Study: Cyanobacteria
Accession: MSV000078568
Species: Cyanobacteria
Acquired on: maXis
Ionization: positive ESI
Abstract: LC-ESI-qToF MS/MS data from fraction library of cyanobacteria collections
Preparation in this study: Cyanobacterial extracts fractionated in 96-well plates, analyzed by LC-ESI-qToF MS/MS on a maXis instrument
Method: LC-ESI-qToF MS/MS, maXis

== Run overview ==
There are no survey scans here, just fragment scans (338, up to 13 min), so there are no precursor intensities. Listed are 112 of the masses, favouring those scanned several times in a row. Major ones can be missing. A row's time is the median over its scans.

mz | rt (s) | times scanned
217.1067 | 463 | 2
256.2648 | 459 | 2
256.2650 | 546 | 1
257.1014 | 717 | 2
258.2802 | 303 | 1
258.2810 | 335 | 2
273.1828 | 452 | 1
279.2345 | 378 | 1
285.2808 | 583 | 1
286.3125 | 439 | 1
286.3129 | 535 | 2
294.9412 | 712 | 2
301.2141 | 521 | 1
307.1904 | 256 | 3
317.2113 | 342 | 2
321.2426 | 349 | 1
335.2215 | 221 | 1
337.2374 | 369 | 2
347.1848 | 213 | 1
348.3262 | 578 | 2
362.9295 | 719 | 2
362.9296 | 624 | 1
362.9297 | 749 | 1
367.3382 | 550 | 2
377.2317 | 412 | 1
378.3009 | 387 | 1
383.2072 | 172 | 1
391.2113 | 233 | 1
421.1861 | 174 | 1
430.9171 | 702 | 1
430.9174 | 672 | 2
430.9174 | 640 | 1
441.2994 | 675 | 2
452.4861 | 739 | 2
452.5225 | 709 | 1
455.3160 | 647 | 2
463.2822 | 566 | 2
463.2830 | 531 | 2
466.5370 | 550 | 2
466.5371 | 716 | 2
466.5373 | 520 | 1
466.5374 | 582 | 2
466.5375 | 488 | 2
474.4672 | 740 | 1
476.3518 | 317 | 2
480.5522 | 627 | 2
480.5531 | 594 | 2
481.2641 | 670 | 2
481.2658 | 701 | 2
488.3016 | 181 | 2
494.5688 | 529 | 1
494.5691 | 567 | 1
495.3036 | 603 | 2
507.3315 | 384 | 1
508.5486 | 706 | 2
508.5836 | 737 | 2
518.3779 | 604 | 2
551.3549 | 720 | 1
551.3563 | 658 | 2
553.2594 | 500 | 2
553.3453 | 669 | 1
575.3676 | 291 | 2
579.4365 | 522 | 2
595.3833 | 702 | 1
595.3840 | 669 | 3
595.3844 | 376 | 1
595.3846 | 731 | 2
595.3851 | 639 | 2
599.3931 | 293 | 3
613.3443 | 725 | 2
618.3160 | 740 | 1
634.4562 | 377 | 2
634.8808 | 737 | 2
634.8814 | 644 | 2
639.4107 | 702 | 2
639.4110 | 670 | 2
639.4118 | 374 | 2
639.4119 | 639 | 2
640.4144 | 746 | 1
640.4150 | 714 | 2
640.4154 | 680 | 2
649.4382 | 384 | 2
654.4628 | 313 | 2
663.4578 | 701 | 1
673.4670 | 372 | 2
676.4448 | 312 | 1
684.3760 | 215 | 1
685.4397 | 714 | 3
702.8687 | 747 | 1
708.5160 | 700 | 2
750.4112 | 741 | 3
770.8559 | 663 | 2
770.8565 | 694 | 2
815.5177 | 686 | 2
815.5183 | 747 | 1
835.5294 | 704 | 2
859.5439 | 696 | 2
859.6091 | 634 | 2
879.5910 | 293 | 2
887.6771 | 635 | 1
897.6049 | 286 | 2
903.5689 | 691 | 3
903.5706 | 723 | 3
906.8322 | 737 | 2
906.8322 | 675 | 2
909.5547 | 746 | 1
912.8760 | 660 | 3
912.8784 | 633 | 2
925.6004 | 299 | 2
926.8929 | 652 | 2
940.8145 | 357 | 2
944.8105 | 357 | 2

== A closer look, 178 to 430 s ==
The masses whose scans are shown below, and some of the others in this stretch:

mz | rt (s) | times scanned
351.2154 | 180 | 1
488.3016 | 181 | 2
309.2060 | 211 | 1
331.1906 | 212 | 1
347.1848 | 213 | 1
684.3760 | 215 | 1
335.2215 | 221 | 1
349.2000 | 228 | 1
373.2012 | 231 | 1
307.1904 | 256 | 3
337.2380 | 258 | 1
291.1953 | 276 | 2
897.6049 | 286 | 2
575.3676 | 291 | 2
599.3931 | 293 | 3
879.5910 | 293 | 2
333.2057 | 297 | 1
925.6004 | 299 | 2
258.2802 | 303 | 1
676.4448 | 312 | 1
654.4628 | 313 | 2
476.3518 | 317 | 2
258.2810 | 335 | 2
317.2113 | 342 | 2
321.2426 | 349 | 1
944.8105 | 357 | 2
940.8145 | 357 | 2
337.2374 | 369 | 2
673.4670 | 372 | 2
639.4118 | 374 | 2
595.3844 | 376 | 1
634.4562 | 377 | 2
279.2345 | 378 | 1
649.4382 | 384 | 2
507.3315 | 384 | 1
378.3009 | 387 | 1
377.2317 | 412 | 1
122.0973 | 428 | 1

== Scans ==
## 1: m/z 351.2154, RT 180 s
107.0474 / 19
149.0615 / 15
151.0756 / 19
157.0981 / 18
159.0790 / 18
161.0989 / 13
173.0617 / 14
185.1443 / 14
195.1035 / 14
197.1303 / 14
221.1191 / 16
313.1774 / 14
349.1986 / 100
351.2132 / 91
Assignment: Tentative composition C18H32NaO5+. Another ion of the same compound would help confirm this.

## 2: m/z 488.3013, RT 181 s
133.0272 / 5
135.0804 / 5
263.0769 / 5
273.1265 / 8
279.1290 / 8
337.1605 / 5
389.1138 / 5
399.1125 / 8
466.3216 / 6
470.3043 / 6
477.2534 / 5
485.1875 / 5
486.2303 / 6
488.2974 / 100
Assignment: Tentative composition C26H43NNaO6+. A better scan would help confirm this.

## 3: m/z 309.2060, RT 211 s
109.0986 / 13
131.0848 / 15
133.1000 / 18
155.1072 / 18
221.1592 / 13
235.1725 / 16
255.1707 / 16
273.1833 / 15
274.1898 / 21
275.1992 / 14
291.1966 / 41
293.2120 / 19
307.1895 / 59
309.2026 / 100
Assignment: Tentative composition C18H29O4+.

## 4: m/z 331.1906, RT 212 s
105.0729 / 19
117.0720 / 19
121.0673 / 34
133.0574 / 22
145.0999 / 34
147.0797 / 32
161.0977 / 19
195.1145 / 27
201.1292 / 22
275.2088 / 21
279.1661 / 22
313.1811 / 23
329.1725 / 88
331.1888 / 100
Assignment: Ion formula C20H27O4+; adduct and structure open.

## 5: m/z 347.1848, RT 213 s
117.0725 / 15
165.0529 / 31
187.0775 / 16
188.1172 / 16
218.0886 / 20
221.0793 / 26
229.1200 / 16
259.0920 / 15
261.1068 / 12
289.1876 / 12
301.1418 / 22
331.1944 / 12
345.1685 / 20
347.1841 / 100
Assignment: Tentative composition C20H27O5+. A better scan would help confirm this.

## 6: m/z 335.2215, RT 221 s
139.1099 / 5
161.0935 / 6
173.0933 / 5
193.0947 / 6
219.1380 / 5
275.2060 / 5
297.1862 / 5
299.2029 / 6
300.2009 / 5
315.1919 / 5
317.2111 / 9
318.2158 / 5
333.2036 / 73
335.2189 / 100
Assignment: Tentative composition C20H31O4+.

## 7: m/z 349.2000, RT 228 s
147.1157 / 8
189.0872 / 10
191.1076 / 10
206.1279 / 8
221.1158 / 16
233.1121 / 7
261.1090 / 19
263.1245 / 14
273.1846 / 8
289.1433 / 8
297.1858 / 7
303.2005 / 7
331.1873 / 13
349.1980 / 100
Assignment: Tentative composition C18H30NaO5+. Another ion of the same compound would help confirm this.
Assigned peaks: m/z 189.0872 C10H14NaO2+; m/z 191.1076 C12H15O2+; m/z 233.1121 C12H18NaO3+; m/z 261.1090 C13H18NaO4+; m/z 263.1245 C13H20NaO4+; m/z 289.1433 C15H22NaO4+; m/z 331.1873 C18H28NaO4+; m/z 349.1980 C18H30NaO5+ precursor

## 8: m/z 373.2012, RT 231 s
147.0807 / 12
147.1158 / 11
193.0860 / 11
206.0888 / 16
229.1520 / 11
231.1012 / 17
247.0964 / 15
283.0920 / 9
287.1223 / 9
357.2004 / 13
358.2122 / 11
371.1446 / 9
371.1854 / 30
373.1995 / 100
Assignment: Tentative composition C22H29O5+.

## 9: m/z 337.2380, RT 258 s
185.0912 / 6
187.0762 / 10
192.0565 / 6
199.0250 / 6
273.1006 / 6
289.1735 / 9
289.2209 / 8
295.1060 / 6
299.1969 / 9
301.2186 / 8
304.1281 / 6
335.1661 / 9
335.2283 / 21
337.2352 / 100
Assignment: Tentative composition C20H33O4+. A better scan would help confirm this.

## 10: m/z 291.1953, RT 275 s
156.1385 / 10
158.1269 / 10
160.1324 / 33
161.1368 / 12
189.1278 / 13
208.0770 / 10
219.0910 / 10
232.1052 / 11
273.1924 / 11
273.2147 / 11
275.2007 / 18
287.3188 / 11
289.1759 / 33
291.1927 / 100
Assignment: Tentative composition C18H27O3+. A better scan would help confirm this. Some main peaks are unassigned, so the spectrum may be mixed.

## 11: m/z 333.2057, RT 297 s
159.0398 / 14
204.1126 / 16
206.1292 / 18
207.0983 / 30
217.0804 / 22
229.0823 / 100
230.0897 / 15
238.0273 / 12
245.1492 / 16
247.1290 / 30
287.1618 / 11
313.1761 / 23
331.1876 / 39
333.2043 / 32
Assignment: Tentative composition C18H30NaO4+. A better scan would help confirm this.

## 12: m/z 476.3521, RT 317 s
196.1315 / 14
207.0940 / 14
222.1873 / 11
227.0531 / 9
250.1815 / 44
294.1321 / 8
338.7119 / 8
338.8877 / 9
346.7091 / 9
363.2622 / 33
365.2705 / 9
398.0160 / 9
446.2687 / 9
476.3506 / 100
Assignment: Tentative composition C27H46N3O4+. A better scan would help confirm this.

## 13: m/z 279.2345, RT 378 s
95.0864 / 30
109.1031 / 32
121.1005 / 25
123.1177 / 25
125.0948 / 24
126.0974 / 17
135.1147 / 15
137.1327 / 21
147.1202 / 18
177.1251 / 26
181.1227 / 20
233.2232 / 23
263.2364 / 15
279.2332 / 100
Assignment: Tentative composition C18H31O2+.

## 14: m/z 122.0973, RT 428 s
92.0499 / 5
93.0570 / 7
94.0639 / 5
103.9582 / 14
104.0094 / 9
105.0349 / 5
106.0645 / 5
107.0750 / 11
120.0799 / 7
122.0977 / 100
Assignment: C8H12N+; most likely C8H11N as [M+H]+. No structure assigned.

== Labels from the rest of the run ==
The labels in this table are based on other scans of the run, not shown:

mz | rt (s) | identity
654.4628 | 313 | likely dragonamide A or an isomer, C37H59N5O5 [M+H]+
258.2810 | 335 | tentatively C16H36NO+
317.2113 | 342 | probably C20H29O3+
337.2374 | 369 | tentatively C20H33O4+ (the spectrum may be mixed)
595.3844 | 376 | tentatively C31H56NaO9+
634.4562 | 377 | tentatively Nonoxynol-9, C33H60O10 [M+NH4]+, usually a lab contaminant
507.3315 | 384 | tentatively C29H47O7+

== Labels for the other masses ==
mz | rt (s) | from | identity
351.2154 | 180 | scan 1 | tentatively C18H32NaO5+
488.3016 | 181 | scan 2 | tentatively C26H43NNaO6+
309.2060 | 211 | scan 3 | tentatively C18H29O4+
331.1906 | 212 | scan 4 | probably C20H27O4+
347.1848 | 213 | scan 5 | tentatively C20H27O5+
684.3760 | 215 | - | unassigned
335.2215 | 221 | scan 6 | tentatively C20H31O4+
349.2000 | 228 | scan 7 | tentatively C18H30NaO5+
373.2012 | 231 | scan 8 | tentatively C22H29O5+
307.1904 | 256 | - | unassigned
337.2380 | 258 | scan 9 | tentatively C20H33O4+
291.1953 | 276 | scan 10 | tentatively C18H27O3+ (the spectrum may be mixed)
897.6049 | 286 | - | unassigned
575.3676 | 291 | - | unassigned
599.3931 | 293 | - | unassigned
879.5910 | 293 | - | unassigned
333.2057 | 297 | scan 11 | tentatively C18H30NaO4+
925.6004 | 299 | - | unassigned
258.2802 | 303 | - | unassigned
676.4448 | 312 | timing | probably [M+Na]+ of the molecule that gives 654.4628 (likely dragonamide A or an isomer)
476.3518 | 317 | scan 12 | tentatively C27H46N3O4+
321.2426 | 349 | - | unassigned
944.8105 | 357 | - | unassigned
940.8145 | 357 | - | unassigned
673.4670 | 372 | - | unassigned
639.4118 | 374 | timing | probably [M+Na]+ of the molecule that gives 634.4562 (tentatively Nonoxynol-9), usually a lab contaminant
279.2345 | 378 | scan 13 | tentatively C18H31O2+
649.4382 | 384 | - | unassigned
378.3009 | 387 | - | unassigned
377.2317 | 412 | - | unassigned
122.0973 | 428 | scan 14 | probably C8H11N [M+H]+

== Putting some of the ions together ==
- At 313 s, 2 masses probably come from one molecule, likely dragonamide A or an isomer (C37H59N5O5): 654.4628 [M+H]+ and 676.4448 [M+Na]+.
- At 377 s, 2 masses probably come from one molecule, tentatively Nonoxynol-9 (C33H60O10), usually a lab contaminant: 634.4562 [M+NH4]+ and 639.4118 [M+Na]+.